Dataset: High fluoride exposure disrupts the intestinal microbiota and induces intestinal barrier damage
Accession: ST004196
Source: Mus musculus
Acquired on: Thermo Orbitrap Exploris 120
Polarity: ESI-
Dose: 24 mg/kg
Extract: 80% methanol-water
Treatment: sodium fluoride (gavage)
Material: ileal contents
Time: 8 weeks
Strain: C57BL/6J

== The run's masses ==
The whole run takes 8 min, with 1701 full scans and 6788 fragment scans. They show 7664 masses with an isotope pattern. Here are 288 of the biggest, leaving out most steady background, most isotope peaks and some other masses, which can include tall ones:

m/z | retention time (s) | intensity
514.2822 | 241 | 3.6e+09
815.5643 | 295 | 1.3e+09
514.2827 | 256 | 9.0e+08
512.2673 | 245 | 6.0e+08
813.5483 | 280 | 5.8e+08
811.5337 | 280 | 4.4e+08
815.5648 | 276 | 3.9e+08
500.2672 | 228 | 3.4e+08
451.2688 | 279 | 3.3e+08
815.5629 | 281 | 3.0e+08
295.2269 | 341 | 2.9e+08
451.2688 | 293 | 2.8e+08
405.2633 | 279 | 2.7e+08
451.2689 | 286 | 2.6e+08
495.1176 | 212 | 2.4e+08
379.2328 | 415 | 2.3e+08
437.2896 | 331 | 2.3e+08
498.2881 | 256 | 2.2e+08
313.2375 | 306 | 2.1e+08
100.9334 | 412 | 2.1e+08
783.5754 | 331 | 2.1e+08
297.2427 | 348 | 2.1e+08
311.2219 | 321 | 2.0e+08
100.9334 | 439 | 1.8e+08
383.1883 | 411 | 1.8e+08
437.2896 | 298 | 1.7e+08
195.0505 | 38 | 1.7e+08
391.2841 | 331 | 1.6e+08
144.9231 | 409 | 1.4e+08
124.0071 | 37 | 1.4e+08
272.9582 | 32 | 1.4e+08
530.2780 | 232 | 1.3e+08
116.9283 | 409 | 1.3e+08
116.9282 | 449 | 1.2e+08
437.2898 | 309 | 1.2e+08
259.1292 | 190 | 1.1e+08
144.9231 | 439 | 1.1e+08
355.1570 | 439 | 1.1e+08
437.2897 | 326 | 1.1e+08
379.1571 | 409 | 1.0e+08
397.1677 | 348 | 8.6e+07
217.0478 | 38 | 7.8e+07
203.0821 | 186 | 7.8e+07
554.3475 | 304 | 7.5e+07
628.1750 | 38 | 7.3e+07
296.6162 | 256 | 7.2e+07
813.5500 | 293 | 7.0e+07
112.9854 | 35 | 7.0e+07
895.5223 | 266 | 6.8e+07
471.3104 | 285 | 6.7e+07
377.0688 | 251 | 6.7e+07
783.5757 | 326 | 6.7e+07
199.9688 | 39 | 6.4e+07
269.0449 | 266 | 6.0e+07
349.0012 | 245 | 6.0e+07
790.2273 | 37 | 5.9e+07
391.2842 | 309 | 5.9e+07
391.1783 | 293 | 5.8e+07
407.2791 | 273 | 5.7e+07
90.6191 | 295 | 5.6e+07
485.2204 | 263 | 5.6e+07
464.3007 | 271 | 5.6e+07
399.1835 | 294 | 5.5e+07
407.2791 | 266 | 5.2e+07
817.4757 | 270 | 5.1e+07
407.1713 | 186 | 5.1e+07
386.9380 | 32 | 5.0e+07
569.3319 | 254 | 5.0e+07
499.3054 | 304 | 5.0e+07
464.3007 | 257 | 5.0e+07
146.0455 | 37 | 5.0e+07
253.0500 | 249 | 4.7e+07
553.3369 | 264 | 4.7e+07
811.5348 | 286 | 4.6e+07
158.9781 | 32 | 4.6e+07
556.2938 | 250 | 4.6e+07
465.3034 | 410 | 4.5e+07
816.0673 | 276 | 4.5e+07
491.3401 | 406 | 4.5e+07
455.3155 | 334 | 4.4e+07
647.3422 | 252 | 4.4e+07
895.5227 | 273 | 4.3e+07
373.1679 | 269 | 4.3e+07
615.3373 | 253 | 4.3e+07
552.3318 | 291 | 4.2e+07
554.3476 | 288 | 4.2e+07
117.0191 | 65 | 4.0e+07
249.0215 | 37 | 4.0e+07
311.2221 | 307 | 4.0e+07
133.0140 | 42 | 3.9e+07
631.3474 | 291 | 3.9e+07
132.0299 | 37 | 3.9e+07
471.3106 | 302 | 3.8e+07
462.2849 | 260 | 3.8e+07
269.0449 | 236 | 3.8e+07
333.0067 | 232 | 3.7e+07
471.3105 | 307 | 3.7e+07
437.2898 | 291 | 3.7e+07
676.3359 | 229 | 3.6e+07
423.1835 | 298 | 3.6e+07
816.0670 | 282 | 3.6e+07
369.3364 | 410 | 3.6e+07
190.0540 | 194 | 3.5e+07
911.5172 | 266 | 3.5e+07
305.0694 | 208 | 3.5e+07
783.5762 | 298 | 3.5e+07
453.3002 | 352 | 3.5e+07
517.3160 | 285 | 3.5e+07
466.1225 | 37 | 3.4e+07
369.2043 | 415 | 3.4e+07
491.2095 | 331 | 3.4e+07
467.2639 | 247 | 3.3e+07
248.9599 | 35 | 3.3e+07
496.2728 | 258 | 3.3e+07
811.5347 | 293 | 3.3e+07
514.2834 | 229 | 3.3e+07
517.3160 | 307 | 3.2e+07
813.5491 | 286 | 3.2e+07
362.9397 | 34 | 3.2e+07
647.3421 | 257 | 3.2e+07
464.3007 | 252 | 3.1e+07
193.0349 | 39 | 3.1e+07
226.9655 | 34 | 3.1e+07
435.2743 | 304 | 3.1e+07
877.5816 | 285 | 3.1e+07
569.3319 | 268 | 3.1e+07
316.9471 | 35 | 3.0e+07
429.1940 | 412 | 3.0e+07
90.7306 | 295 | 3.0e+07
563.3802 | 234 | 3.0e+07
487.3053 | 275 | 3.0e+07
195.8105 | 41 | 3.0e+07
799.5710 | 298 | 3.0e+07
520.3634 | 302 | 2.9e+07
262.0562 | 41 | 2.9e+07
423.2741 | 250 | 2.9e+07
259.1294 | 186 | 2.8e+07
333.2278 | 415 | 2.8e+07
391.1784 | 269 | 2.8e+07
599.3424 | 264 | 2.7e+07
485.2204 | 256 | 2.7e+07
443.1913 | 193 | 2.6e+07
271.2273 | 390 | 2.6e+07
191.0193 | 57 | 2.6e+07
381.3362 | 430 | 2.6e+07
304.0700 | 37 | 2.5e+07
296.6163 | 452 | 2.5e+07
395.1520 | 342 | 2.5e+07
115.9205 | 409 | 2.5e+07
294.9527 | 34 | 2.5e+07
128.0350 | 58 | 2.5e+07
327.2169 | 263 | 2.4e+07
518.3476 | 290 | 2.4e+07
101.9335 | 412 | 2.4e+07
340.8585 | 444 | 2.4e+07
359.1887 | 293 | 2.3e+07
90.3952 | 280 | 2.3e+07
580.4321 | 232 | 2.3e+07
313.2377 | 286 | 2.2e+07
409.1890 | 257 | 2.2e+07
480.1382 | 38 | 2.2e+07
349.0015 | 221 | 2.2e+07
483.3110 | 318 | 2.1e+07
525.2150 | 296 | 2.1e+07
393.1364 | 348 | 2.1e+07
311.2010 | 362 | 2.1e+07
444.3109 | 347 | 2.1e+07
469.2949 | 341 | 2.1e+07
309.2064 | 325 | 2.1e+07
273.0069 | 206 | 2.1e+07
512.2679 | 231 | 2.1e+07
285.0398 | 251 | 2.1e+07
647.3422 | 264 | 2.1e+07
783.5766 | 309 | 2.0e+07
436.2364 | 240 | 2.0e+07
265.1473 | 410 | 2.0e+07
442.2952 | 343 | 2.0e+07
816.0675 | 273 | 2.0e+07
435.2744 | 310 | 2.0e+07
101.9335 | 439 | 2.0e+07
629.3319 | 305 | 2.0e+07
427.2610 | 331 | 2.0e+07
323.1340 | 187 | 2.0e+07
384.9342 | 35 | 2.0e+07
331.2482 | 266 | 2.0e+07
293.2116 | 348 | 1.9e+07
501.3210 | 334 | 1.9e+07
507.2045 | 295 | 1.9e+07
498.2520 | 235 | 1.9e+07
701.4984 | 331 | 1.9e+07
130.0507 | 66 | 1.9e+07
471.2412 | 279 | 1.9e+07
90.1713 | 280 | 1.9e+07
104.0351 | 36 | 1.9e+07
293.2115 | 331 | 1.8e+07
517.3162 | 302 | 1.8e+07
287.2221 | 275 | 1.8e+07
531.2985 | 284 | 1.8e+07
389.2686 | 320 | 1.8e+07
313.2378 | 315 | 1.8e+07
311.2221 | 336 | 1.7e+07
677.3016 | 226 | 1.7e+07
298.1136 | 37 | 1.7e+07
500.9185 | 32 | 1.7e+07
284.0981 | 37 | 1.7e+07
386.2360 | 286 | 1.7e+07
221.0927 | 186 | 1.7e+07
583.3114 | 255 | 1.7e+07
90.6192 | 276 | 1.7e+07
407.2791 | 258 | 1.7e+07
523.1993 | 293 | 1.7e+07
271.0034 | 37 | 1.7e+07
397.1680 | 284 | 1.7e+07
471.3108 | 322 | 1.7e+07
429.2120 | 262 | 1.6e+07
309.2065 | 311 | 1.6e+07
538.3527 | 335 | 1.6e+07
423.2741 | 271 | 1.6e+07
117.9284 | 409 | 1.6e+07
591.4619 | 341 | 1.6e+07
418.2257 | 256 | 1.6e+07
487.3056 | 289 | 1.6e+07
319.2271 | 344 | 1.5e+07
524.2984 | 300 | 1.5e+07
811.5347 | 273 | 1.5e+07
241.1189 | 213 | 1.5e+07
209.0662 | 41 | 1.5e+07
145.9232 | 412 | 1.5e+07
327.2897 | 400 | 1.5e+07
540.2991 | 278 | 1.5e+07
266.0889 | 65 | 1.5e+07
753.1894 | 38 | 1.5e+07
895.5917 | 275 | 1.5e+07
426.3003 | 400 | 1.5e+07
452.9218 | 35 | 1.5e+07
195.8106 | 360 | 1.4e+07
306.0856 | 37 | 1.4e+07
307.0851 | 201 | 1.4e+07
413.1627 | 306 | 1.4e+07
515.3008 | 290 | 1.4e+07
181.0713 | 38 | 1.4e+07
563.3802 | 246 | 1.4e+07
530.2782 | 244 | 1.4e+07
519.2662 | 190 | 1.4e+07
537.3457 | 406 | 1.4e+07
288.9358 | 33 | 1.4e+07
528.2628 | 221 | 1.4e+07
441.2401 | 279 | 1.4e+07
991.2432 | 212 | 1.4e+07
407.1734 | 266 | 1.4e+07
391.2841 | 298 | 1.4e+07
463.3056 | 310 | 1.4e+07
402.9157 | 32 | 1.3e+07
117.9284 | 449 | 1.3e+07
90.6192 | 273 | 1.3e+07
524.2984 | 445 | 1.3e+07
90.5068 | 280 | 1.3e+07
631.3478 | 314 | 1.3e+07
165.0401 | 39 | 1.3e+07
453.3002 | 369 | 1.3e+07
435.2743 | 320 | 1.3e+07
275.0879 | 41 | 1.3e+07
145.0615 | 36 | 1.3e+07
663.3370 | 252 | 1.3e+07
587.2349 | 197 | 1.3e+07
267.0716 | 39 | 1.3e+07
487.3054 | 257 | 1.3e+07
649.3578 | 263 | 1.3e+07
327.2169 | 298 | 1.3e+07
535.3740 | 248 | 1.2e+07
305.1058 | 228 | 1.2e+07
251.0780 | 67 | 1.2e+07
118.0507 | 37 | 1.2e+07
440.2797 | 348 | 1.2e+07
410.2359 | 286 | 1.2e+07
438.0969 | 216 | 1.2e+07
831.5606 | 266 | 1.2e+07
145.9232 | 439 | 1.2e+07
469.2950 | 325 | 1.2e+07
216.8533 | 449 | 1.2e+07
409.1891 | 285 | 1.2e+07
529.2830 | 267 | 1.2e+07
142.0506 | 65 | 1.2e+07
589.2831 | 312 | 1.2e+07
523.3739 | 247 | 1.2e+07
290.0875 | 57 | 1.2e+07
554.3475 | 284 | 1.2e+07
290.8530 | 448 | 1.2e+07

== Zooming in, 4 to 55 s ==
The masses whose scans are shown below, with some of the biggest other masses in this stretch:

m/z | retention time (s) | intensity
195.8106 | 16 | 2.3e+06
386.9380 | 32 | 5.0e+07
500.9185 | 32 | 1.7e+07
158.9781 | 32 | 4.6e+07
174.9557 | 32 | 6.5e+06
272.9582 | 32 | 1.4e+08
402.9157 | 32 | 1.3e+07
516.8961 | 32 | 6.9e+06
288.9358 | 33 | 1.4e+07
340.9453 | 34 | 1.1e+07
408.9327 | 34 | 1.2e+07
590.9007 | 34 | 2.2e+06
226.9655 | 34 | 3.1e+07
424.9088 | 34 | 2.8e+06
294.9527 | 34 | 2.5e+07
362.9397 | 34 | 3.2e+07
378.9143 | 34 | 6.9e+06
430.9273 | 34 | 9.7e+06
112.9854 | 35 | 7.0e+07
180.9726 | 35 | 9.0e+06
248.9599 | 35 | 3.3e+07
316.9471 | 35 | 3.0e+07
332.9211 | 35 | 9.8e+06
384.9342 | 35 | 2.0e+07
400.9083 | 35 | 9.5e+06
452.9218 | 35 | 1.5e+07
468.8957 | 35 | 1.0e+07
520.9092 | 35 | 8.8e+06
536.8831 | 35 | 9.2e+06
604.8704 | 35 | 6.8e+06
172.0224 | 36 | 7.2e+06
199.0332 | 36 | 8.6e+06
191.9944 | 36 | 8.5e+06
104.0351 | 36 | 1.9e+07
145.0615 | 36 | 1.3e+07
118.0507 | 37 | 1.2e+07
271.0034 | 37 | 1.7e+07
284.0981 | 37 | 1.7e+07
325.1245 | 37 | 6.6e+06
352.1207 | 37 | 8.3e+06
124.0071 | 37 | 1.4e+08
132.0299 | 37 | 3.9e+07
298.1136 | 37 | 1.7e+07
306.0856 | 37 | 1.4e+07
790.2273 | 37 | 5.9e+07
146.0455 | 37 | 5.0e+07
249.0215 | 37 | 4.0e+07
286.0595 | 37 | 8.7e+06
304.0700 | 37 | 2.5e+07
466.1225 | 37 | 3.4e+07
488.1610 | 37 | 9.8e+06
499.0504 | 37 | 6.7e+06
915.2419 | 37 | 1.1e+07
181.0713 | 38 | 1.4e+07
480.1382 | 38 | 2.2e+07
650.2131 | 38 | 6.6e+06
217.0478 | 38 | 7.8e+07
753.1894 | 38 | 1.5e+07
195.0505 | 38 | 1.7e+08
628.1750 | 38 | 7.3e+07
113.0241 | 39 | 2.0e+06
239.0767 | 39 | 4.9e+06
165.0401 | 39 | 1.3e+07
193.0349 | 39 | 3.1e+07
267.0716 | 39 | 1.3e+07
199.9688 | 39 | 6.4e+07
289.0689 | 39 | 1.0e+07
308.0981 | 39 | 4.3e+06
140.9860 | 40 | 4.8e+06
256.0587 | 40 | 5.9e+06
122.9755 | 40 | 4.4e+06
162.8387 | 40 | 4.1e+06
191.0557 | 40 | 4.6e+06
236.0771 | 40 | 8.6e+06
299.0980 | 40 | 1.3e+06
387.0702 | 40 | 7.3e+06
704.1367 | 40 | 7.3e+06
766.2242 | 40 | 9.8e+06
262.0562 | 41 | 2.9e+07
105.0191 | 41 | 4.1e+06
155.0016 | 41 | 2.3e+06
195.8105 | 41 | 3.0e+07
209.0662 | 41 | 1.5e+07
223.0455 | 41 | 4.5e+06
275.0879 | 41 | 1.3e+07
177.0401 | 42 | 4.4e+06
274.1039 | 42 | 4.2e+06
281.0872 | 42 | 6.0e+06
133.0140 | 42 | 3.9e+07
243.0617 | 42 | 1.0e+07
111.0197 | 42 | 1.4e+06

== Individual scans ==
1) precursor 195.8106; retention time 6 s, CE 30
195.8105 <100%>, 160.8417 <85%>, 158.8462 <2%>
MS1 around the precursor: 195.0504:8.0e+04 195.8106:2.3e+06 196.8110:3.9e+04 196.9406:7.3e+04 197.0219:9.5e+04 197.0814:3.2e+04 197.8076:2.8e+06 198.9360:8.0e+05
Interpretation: Likely inorganic or metal-containing ion. A better scan would help confirm this. Confidence 0.68.

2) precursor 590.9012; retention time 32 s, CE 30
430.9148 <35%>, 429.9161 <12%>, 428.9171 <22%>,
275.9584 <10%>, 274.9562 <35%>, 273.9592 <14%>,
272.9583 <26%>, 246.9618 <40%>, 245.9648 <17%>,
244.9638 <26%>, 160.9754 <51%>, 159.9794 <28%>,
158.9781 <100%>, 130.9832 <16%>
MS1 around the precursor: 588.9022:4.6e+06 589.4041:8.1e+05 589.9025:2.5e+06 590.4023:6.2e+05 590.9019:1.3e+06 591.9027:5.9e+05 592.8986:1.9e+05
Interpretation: Likely inorganic or metal-containing ion. Confidence 0.80.

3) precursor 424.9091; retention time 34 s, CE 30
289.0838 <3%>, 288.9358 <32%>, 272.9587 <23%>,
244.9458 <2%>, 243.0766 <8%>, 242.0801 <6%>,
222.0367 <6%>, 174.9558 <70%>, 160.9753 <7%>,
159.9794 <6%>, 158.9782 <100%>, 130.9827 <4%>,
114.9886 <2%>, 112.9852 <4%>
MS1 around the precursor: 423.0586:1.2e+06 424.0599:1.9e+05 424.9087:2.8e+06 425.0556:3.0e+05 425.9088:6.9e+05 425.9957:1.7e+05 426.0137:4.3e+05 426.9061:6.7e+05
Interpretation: Likely inorganic or metal-containing ion. Confidence 0.80.

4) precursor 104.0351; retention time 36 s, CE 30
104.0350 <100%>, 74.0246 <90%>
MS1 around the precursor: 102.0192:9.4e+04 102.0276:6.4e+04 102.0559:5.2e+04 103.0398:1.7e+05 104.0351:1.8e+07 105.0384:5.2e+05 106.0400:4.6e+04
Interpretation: Likely SERINE, NC(CO)C(=O)O (C3H7NO3, [M-H]-). Confidence 0.85. Likely class: Carboxylic acids and derivatives. A better scan would help confirm this.
Chance of each structure for C3H7NO3 [M-H]-: SERINE, NC(CO)C(=O)O: 85% | not listed: 15%
Peak formulas, by exact mass: 74.0246: C2H4NO2- glycinate | 104.0350: C3H6NO3- precursor

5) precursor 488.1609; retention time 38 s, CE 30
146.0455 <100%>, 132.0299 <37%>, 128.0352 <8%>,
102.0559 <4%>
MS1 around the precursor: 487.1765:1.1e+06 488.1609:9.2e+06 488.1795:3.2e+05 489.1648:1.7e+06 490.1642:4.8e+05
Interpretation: Ion formula probably C17H30NO15-. Another ion of the same compound would help confirm this. Confidence 0.67.
Peak formulas, by exact mass: 102.0559: C4H8NO2- | 128.0352: C5H6NO3- | 132.0299: C4H6NO4- | 146.0455: C5H8NO4-

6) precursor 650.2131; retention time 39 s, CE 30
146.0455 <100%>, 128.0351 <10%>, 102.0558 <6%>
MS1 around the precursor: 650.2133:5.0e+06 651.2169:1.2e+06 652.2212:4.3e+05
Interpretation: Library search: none. Formula candidates: C36H32N3O9- 0.49. By mass alone: 146.0455 C5H8NO4-, 128.0351 C5H6NO3-, 102.0558 C4H8NO2-.

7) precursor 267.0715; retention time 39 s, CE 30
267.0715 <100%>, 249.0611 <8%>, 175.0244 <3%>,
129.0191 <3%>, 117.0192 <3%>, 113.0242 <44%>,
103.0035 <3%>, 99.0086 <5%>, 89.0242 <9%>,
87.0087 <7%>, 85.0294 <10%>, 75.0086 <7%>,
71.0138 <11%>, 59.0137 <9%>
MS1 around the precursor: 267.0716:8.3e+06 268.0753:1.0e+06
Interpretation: C9H15O9-; most likely C9H16O9 as [M-H]-. No structure assigned. Confidence 0.99.
Chance of each structure for C9H16O9 [M-H]-: O=C(O)C1OC(OCC(O)CO)C(O)C(O)C1O (in silico): 6% | O=C(O)C1OC(C(O)C(O)CO)C(O)C(O)C1O: 5% | O=C(O)C1OC(OC(CO)CO)C(O)C(O)C1O (in silico): 4% | not listed: 85%
Peak formulas, by exact mass: 59.0137: C2H3O2- | 71.0138: C3H3O2- | 75.0086: C2H3O3- | 85.0294: C4H5O2- | 87.0087: C3H3O3- | 89.0242: C3H5O3- | 99.0086: C4H3O3- | 103.0035: C3H3O4- | 113.0242: C5H5O3- | 117.0192: C4H5O4- | 129.0191: C5H5O4- | 175.0244: C6H7O6- | 249.0611: C9H13O8- | 267.0715: C9H15O9- precursor

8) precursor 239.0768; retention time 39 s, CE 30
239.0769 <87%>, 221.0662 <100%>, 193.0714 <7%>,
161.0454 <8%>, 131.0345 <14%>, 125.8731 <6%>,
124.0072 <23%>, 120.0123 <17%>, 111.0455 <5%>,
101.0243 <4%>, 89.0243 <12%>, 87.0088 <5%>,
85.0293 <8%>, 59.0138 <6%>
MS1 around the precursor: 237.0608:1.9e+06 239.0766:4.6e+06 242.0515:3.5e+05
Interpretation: Ion formula C8H15O8-; adduct and structure open. Confidence 0.99.
Peak formulas, by exact mass: 59.0138: C2H3O2- | 85.0293: C4H5O2- | 87.0088: C3H3O3- | 89.0243: C3H5O3- | 101.0243: C4H5O3- | 111.0455: C6H7O2- | 131.0345: C5H7O4- | 161.0454: C6H9O5- | 193.0714: C7H13O6- | 221.0662: C8H13O7- | 239.0769: C8H15O8- precursor

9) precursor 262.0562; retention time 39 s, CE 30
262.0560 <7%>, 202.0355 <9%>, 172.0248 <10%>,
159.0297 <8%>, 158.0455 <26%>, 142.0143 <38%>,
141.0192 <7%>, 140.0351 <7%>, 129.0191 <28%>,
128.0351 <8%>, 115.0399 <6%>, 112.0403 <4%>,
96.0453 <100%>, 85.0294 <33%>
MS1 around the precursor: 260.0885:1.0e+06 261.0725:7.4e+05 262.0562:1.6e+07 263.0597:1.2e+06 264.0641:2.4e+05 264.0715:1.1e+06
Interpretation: Ion formula C9H12NO8-; adduct and structure open. Confidence 0.99.
Peak formulas, by exact mass: 85.0294: C4H5O2- | 96.0453: C5H6NO- | 112.0403: C5H6NO2- | 115.0399: C5H7O3- | 128.0351: C5H6NO3- | 129.0191: C5H5O4- | 140.0351: C6H6NO3- | 141.0192: C6H5O4- | 142.0143: C5H4NO4- | 158.0455: C6H8NO4- | 159.0297: C6H7O5- | 172.0248: C6H6NO5- | 202.0355: C7H8NO6- | 262.0560: C9H12NO8- precursor

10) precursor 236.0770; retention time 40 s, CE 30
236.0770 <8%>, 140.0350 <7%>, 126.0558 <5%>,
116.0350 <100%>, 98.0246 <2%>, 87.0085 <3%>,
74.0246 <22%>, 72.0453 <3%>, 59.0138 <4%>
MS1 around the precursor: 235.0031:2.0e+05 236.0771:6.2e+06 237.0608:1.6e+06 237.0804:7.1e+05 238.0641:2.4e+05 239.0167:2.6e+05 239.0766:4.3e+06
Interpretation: C8H14NO7-; most likely C8H15NO7 as [M-H]-. No structure assigned. Confidence 0.99.
Chance of each structure for C8H15NO7 [M-H]-: N-acetyl-glucosaminic acid, CC(=O)NC(C(=O)O)C(O)C(O)C(O)CO: 37% | NC(C(=O)O)C1OC(CO)C(O)C(O)C1O: 7% | O=C(O)CNC1OC(CO)C(O)C(O)C1O: 7% | not listed: 49%
Peak formulas, by exact mass: 59.0138: C2H3O2- | 74.0246: C2H4NO2- | 116.0350: C4H6NO3- | 126.0558: C6H8NO2- | 140.0350: C6H6NO3- | 236.0770: C8H14NO7- precursor

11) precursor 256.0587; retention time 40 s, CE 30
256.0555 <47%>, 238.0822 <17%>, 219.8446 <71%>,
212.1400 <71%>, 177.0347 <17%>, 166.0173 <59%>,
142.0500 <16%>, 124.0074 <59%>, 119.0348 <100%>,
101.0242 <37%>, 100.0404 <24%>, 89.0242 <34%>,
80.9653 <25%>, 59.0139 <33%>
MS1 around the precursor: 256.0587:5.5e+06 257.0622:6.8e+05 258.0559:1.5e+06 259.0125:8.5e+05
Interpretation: Ion formula C8H15ClNO6-; adduct and structure open. Confidence 0.98. Likely class: Organooxygen compounds.
Peak formulas, by exact mass: 59.0139: C2H3O2- | 89.0242: C3H5O3- | 100.0404: C4H6NO2- | 101.0242: C4H5O3- | 119.0348: C4H7O4- | 124.0074: C7H5Cl-• | 142.0500: C6H8NO3-

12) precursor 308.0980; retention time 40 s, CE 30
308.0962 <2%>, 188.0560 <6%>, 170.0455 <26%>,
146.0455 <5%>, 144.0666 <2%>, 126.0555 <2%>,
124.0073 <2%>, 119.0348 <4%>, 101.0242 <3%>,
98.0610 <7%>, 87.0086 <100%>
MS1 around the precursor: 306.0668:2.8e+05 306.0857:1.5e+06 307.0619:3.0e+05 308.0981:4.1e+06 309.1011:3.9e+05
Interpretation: N-acetylneuraminate, C11H19NO9, [M-H]-, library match (level 2). SMILES CC(O)=NC1C(O)CC(O)(C(=O)O)OC1C(O)C(O)CO Ambiguous: Aceneuramic acid (CC(=O)NC(C(O)CC(=O)C(=O)O)C(O)C(O)C(O)CO) fits too.
Peak formulas, by exact mass: 87.0086: C3H3O3- | 98.0610: C5H8NO- | 101.0242: C4H5O3- | 119.0348: C4H7O4- | 126.0555: C6H8NO2- | 170.0455: C7H8NO4- | 308.0962: C11H18NO9- precursor

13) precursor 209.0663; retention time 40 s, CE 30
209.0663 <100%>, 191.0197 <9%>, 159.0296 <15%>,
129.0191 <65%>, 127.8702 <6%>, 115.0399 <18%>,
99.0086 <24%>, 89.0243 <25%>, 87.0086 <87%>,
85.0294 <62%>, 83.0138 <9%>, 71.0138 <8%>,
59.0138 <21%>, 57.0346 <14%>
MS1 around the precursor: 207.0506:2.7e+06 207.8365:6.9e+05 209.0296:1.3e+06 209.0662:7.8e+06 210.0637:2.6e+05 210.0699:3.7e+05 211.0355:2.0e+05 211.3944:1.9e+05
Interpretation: C7H13O7-; most likely C7H14O7 as [M-H]-. No structure assigned. Confidence 0.99.
Peak formulas, by exact mass: 57.0346: C3H5O- | 59.0138: C2H3O2- | 71.0138: C3H3O2- | 83.0138: C4H3O2- | 85.0294: C4H5O2- | 87.0086: C3H3O3- | 89.0243: C3H5O3- | 99.0086: C4H3O3- | 115.0399: C5H7O3- | 129.0191: C5H5O4- | 159.0296: C6H7O5- | 209.0663: C7H13O7- precursor

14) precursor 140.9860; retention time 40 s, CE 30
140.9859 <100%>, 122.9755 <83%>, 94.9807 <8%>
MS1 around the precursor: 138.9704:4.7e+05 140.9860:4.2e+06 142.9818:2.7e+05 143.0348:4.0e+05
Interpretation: Ion formula C2H5O5S-; adduct and structure open. Confidence 1.00. Likely class: Organic sulfonic acids and derivatives.
Peak formulas, by exact mass: 94.9807: CH3O3S- | 122.9755: C2H3O4S- | 140.9859: C2H5O5S- precursor

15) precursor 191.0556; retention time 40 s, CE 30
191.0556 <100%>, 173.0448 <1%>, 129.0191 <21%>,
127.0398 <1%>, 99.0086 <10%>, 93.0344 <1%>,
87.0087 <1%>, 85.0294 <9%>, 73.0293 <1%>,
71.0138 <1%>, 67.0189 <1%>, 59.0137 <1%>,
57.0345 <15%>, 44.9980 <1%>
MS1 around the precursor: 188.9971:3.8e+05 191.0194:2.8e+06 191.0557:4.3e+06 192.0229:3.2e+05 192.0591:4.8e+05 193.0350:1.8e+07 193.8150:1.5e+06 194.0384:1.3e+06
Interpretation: Appears at about the same time as scan 13, and the two masses fit one molecule, C7H14O7, as [M-H]- there and [M-H-H2O]- here. The ion is then C7H11O6-.
Peak formulas, by exact mass: 57.0345: C3H5O- | 59.0137: C2H3O2- | 67.0189: C4H3O- | 71.0138: C3H3O2- | 73.0293: C3H5O2- | 85.0294: C4H5O2- | 87.0087: C3H3O3- | 99.0086: C4H3O3- | 129.0191: C5H5O4- | 173.0448: C7H9O5- | 191.0556: C7H11O6- precursor

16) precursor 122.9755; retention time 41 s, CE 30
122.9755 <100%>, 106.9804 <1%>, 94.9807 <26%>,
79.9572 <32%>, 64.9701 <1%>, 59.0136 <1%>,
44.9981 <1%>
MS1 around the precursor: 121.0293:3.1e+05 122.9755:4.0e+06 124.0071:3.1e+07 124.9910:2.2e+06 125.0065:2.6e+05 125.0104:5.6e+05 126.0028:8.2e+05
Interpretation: Appears at about the same time as scan 14, whose fragments include this mass, so it may be a piece broken off in the ion source. From this scan alone: C2H3O4S-; most likely C2H4O4S as [M-H]-. No structure assigned. Confidence 0.99.
Chance of each structure for C2H4O4S [M-H]-: Sulfoacetaldehyde, O=CCS(=O)(=O)O: 48% | oxirane-2-sulfonic acid, O=S(=O)(O)C1CO1: 4% | not listed: 48%
Peak formulas, by exact mass: 64.9701: HO2S- | 94.9807: CH3O3S- | 122.9755: C2H3O4S- precursor

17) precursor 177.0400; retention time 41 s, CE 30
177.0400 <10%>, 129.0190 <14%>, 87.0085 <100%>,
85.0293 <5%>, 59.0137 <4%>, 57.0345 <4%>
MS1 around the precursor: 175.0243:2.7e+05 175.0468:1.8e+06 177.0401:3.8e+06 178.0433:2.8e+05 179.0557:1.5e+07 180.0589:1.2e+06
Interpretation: C6H10O6, seen as [M-H]-. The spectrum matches 2-keto-3-deoxy-d-gluconic acid, O=C(O)C(=O)CC(O)C(O)CO (MSI level 2). Stereochemistry is not determined.
Peak formulas, by exact mass: 57.0345: C3H5O- | 59.0137: C2H3O2- acetate or sugar cross-ring ion | 85.0293: C4H5O2- | 87.0085: C3H3O3- | 129.0190: C5H5O4- | 177.0400: C6H9O6- precursor

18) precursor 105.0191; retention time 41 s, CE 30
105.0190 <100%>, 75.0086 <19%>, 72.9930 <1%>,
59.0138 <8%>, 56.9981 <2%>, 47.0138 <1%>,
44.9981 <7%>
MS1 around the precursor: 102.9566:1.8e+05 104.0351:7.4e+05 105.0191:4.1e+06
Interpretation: Ion formula C3H5O4-; adduct and structure open. Confidence 1.00.
Peak formulas, by exact mass: 44.9981: CHO2- | 56.9981: C2HO2- | 59.0138: C2H3O2- | 72.9930: C2HO3- | 75.0086: C2H3O3- | 105.0190: C3H5O4- precursor

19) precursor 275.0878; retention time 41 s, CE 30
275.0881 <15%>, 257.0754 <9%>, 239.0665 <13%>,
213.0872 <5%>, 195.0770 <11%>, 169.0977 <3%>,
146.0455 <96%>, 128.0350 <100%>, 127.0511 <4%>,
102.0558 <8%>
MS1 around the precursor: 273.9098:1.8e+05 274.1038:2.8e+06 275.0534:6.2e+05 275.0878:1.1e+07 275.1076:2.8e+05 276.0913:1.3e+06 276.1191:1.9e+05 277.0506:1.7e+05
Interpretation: Ion formula C10H15N2O7-; adduct and structure open. Confidence 1.00. Likely class: Carboxylic acids and derivatives.
Peak formulas, by exact mass: 102.0558: C4H8NO2- | 127.0511: C5H7N2O2- | 128.0350: C5H6NO3- | 146.0455: C5H8NO4- | 195.0770: C9H11N2O3- | 213.0872: C9H13N2O4- | 239.0665: C10H11N2O5- | 275.0881: C10H15N2O7- precursor

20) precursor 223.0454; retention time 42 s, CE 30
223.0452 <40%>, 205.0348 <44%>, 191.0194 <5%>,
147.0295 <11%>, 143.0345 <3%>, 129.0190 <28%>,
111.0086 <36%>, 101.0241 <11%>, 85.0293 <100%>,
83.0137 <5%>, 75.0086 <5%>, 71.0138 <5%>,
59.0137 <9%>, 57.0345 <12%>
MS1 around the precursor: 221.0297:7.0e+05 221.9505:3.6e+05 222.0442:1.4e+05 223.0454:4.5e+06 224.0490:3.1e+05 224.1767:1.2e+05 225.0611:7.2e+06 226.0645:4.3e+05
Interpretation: Appears at about the same time as scan 17, and the two masses fit one molecule, C6H10O6, as [M-H]- there and [M+HCOO]- here. That would make the ion C7H11O8-.
Peak formulas, by exact mass: 57.0345: C3H5O- | 59.0137: C2H3O2- | 71.0138: C3H3O2- | 75.0086: C2H3O3- | 83.0137: C4H3O2- | 85.0293: C4H5O2- | 101.0241: C4H5O3- | 111.0086: C5H3O3- | 129.0190: C5H5O4- | 147.0295: C5H7O5- | 191.0194: C6H7O7- | 205.0348: C7H9O7- | 223.0452: C7H11O8- precursor

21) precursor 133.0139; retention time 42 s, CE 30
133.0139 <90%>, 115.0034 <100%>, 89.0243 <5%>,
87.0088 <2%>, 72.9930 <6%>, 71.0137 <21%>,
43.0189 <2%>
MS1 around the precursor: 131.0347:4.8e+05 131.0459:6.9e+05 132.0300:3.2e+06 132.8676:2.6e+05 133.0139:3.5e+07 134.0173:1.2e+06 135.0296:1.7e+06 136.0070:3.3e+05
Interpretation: Ion formula C4H5O5-; adduct and structure open. Possibly formed in the source. Confidence 1.00.
Peak formulas, by exact mass: 71.0137: C3H3O2- | 72.9930: C2HO3- | 89.0243: C3H5O3- | 115.0034: C4H3O4- | 133.0139: C4H5O5- precursor

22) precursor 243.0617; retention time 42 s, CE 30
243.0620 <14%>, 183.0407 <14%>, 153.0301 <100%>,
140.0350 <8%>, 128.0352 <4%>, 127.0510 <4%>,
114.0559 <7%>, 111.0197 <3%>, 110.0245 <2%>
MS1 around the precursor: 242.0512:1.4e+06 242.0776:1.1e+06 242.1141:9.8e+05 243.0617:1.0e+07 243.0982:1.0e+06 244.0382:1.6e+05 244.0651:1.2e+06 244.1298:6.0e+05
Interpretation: Level 2: Pseudouridine | C9H12N2O6 | [M-H]- | OCC1OC(c2cnc(O)nc2O)C(O)C1O.
Peak formulas, by exact mass: 110.0245: C5H4NO2- | 111.0197: C4H3N2O2- from *c1cnc(O)nc1O | 140.0350: C6H6NO3- | 153.0301: C6H5N2O3- | 183.0407: C7H7N2O4- | 243.0620: C9H11N2O6- precursor

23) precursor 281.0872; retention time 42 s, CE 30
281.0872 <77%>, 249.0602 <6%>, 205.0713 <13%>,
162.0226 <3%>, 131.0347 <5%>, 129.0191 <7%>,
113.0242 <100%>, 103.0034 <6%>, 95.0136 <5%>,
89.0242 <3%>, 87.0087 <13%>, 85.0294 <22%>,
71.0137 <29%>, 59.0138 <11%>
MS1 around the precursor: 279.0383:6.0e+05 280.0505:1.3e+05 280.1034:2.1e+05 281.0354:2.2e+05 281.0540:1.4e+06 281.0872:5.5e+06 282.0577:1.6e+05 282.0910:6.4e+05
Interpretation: C10H17O9-; most likely C10H18O9 as [M-H]-. No structure assigned. Confidence 0.98.
Peak formulas, by exact mass: 59.0138: C2H3O2- | 71.0137: C3H3O2- | 85.0294: C4H5O2- | 87.0087: C3H3O3- | 95.0136: C5H3O2- | 103.0034: C3H3O4- | 113.0242: C5H5O3- | 129.0191: C5H5O4- | 131.0347: C5H7O4- | 205.0713: C8H13O6- | 249.0602: C9H13O8- | 281.0872: C10H17O9- precursor

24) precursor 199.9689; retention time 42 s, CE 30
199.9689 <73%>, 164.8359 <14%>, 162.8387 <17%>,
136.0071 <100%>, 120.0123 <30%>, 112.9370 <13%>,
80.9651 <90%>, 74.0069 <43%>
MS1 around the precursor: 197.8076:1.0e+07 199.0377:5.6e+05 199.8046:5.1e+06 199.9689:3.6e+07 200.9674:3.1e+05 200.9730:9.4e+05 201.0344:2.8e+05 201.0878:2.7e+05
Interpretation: [M-H]- of Cysteine-S-sulfate (C3H7NO5S2); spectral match. NC(CSS(=O)(=O)O)C(=O)O.
Peak formulas, by exact mass: 74.0069: C2H4NS- | 80.9651: HO3S- | 112.9370: HO3S2- | 120.0123: C3H6NO2S- | 136.0071: C3H6NO3S- | 199.9689: C3H6NO5S2- precursor

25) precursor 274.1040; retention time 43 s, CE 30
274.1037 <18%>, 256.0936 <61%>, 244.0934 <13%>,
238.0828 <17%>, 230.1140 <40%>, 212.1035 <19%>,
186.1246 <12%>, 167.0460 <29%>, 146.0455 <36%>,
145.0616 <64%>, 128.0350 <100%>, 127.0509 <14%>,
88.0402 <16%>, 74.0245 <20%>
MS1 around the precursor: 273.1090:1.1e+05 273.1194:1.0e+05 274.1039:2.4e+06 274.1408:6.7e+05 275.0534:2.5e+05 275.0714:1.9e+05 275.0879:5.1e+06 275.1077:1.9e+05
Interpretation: Ion formula C10H16N3O6-; adduct and structure open. Confidence 1.00.
Peak formulas, by exact mass: 74.0245: C2H4NO2- | 88.0402: C3H6NO2- | 127.0509: C5H7N2O2- | 128.0350: C5H6NO3- | 145.0616: C5H9N2O3- | 146.0455: C5H8NO4- | 167.0460: C7H7N2O3- | 186.1246: C8H16N3O2- | 212.1035: C9H14N3O3- | 230.1140: C9H16N3O4- | 238.0828: C10H12N3O4- | 244.0934: C9H14N3O5- | 256.0936: C10H14N3O5- | 274.1037: C10H16N3O6- precursor

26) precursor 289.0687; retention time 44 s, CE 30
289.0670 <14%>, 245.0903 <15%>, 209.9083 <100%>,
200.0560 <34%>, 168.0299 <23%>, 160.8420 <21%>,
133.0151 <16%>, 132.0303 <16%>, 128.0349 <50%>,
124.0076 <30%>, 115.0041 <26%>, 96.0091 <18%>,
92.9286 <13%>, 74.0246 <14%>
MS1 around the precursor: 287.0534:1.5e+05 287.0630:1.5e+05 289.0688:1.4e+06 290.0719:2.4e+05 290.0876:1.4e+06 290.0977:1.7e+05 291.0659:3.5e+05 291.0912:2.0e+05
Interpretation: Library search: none. No confident formula. By mass alone: 128.0349 C5H6NO3-, 96.0091 C4H2NO2-, 74.0246 C2H4NO2-.

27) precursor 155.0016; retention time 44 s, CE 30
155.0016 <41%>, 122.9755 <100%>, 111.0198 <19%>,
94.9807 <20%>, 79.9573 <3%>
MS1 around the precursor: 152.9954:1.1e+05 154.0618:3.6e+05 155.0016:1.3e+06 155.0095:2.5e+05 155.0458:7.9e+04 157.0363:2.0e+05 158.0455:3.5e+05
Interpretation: Ion formula C3H7O5S-; adduct and structure open. Confidence 1.00.
Peak formulas, by exact mass: 94.9807: CH3O3S- | 122.9755: C2H3O4S- | 155.0016: C3H7O5S- precursor

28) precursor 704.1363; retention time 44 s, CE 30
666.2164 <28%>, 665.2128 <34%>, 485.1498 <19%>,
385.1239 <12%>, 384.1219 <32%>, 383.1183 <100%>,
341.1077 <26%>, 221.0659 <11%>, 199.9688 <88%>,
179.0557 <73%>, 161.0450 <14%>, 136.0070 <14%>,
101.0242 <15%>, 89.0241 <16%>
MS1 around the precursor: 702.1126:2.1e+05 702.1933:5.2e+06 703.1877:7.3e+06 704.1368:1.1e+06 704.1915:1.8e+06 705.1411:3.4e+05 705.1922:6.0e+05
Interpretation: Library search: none. No confident formula. By mass alone: 161.0450 C6H9O5-, 101.0242 C4H5O3-, 89.0241 C3H5O3-. The spectrum may be mixed.

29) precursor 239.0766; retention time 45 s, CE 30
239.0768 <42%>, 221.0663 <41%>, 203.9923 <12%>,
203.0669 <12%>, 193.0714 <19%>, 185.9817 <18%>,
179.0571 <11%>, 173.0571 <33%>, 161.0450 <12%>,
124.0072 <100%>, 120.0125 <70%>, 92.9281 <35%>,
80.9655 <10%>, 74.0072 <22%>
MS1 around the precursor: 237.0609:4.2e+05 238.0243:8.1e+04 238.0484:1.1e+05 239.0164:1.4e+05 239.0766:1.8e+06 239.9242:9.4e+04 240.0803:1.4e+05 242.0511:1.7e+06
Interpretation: Ion formula probably C8H15O8-. Some main peaks are unassigned, so the spectrum may be mixed.

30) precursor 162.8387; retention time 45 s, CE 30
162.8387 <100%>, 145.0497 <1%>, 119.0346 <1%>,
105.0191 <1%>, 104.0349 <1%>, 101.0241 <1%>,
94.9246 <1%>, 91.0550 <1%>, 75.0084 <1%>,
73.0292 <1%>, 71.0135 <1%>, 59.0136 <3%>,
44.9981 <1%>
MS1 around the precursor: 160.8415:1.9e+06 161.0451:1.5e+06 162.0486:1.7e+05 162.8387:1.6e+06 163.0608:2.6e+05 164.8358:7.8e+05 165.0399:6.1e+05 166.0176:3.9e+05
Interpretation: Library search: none. No confident formula.

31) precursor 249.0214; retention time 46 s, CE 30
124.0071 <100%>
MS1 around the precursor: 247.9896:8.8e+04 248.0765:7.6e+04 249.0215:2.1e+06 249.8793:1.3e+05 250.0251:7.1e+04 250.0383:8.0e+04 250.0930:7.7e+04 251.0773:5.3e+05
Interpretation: Ion formula probably C4H13N2O6S2-. Confidence 0.89.
Peak formulas, by exact mass: 124.0071: C2H6NO3S-

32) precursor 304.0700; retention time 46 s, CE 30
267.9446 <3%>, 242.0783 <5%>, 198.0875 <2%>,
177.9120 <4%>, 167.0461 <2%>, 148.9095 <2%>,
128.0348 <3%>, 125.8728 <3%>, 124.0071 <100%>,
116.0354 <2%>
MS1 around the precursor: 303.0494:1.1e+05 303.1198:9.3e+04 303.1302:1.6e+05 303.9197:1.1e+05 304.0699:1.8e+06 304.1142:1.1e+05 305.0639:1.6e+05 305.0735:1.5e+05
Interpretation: Ion formula probably C8H18NO9S-. Another ion of the same compound would help confirm this. Confidence 0.70.
Peak formulas, by exact mass: 124.0071: C2H6NO3S-

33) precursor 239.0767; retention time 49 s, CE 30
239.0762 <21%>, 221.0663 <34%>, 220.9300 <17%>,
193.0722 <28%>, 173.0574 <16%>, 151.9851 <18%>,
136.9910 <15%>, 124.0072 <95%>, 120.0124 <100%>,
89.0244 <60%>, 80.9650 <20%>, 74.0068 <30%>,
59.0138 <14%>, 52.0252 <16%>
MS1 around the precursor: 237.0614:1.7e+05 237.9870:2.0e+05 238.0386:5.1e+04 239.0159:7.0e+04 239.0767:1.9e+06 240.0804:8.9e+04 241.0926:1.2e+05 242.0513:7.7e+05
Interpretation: Ion formula probably C8H15O8-. Some main peaks are unassigned, so the spectrum may be mixed.

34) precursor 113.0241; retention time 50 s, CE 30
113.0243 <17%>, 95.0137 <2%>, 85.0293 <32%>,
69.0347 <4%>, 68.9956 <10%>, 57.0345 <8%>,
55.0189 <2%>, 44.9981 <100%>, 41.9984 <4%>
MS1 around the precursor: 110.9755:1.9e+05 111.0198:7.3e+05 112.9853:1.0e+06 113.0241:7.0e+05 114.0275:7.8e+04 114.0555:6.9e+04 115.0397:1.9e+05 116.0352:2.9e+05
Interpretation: Elutes with scan 7, whose fragments include this mass, so it may be a piece formed before the scan. From this scan alone: Ion formula C5H5O3-; adduct and structure open. Confidence 0.97.
Chance of each structure for C5H6O3 [M-H]-: 2-oxopent-4-enoate, C=CCC(=O)C(=O)O: 5% | 5-hydroxy-2-oxopent-3-enal, O=CC(=O)C=CCO: 5% | not listed: 90%
Peak formulas, by exact mass: 44.9981: CHO2- | 57.0345: C3H5O- | 69.0347: C4H5O- | 85.0293: C4H5O2- | 113.0243: C5H5O3- precursor

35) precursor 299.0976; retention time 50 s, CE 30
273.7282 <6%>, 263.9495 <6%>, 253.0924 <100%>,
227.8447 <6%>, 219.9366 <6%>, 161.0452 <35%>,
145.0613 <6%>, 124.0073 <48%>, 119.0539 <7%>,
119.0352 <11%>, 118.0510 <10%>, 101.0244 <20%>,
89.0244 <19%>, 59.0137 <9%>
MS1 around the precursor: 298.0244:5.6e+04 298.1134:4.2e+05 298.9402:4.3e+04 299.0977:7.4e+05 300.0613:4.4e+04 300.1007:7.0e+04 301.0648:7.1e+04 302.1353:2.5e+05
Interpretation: Ion formula probably C10H19O10-. Another ion of the same compound would help confirm this. Confidence 0.69.
Peak formulas, by exact mass: 59.0137: C2H3O2- | 89.0244: C3H5O3- | 101.0244: C4H5O3- | 119.0352: C4H7O4- | 161.0452: C6H9O5- | 253.0924: C9H17O8-

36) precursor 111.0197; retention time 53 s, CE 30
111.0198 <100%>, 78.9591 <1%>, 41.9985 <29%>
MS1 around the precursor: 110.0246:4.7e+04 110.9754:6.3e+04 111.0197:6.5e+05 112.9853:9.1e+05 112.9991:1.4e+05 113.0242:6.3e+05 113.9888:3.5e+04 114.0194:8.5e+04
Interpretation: [M-H]- of C4H4N2O2; best candidate, uncertain: Uracil, O=c1cc[nH]c(=O)[nH]1. Confidence 0.52.
Chance of each structure for C4H4N2O2 [M-H]-: Uracil, O=c1cc[nH]c(=O)[nH]1: 52% | 5-methylimidazole-2,4-dione, CC1=NC(=O)NC1=O: 5% | not listed: 43%
Peak formulas, by exact mass: 41.9985: CNO- | 111.0198: C4H3N2O2- precursor

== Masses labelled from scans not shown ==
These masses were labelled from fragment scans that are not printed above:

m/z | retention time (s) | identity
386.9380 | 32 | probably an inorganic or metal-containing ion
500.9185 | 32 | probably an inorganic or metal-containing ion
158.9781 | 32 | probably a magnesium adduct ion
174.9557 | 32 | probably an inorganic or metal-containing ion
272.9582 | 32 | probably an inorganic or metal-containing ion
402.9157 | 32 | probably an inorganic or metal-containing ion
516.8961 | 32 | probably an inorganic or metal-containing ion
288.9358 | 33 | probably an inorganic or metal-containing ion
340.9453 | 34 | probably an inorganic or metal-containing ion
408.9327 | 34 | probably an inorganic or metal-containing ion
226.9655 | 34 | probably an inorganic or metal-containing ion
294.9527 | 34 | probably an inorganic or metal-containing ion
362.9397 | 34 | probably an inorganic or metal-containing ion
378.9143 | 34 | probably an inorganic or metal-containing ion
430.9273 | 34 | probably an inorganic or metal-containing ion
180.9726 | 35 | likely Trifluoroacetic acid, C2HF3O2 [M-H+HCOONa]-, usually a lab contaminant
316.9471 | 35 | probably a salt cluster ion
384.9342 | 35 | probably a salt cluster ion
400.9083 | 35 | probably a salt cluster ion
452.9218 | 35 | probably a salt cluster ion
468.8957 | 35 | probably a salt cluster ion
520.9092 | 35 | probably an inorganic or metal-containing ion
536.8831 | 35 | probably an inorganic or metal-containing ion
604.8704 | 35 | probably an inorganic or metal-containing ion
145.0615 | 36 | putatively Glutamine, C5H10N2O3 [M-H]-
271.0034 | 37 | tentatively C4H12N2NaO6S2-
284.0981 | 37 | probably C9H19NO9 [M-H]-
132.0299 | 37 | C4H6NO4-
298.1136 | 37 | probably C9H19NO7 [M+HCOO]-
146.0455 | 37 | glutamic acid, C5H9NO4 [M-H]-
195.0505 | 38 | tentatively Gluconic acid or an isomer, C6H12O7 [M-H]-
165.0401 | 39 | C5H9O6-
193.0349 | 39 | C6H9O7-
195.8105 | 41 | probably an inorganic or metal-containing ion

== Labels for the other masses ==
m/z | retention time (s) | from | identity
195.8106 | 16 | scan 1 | probably an inorganic or metal-containing ion
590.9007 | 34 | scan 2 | probably an inorganic or metal-containing ion
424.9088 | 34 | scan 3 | probably an inorganic or metal-containing ion
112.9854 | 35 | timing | probably [M-H]- of the molecule that gives 180.9726 (likely Trifluoroacetic acid), usually a lab contaminant
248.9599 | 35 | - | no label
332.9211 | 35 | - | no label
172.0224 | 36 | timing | probably [M-H+HCOONa]- of the molecule that gives 104.0351 (likely SERINE)
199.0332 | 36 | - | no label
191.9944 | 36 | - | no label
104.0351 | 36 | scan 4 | likely SERINE, C3H7NO3 [M-H]-
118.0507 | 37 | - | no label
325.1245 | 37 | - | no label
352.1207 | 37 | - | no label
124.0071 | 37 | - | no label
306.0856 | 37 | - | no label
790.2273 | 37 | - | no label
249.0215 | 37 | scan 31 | tentatively C4H13N2O6S2-
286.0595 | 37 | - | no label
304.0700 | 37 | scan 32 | tentatively C8H18NO9S-
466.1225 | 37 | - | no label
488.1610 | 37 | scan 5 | tentatively C17H30NO15-
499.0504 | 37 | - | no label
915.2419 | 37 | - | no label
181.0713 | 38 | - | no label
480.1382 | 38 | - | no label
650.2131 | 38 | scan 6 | no label
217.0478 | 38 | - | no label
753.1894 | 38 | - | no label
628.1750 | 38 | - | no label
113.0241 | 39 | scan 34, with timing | C5H5O3-, probably an in-source fragment of the molecule that gives 267.0716 (C9H16O9)
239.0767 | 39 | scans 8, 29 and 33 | C8H15O8-
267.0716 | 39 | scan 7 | probably C9H16O9 [M-H]-
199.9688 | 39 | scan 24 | putatively Cysteine-S-sulfate, C3H7NO5S2 [M-H]-
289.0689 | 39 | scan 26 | no label
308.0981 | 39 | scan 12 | putatively N-acetylneuraminate or an isomer, C11H19NO9 [M-H]-
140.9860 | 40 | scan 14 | C2H5O5S-
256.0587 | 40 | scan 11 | C8H15ClNO6-
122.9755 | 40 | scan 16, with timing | C2H3O4S-, probably an in-source fragment of the molecule that gives 140.9860 (C2H5O5S-)
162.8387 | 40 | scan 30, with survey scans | probably an isotope peak of 160.8416
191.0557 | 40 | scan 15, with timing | probably [M-H-H2O]- of the molecule that gives 209.0662 (C7H14O7)
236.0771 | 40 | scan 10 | probably C8H15NO7 [M-H]-
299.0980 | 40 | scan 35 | tentatively C10H19O10-
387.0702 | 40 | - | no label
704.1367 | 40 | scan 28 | no label
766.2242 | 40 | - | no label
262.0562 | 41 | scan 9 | C9H12NO8-
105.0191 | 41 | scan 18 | C3H5O4-
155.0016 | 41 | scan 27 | C3H7O5S-
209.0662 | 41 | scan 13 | probably C7H14O7 [M-H]-
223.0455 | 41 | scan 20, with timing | probably [M+HCOO]- of the molecule that gives 177.0401 (putatively 2-keto-3-deoxy-d-gluconic acid)
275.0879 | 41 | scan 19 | C10H15N2O7-
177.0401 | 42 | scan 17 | putatively 2-keto-3-deoxy-d-gluconic acid, C6H10O6 [M-H]-
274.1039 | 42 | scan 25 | C10H16N3O6-
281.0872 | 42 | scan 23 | probably C10H18O9 [M-H]-
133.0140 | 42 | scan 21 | C4H5O5-
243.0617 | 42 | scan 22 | putatively Pseudouridine, C9H12N2O6 [M-H]-
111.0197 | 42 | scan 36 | tentatively Uracil, C4H4N2O2 [M-H]-

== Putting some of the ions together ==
- At 35 s, 2 masses probably come from one molecule, likely Trifluoroacetic acid (C2HF3O2), usually a lab contaminant: 180.9726 [M-H+HCOONa]- and 112.9854 [M-H]-.
- At 36 s, 2 masses probably come from one molecule, likely SERINE (C3H7NO3): 104.0351 [M-H]- and 172.0224 [M-H+HCOONa]-.
- At 39 s, 2 masses probably come from one molecule, C9H16O9: 267.0716 [M-H]- and 113.0241 fragment.
- At 41 s, 2 masses probably come from one molecule, C7H14O7: 209.0662 [M-H]- and 191.0557 [M-H-H2O]-.
- At 42 s, 2 masses probably come from one molecule, putatively 2-keto-3-deoxy-d-gluconic acid (C6H10O6): 177.0401 [M-H]- and 223.0455 [M+HCOO]-.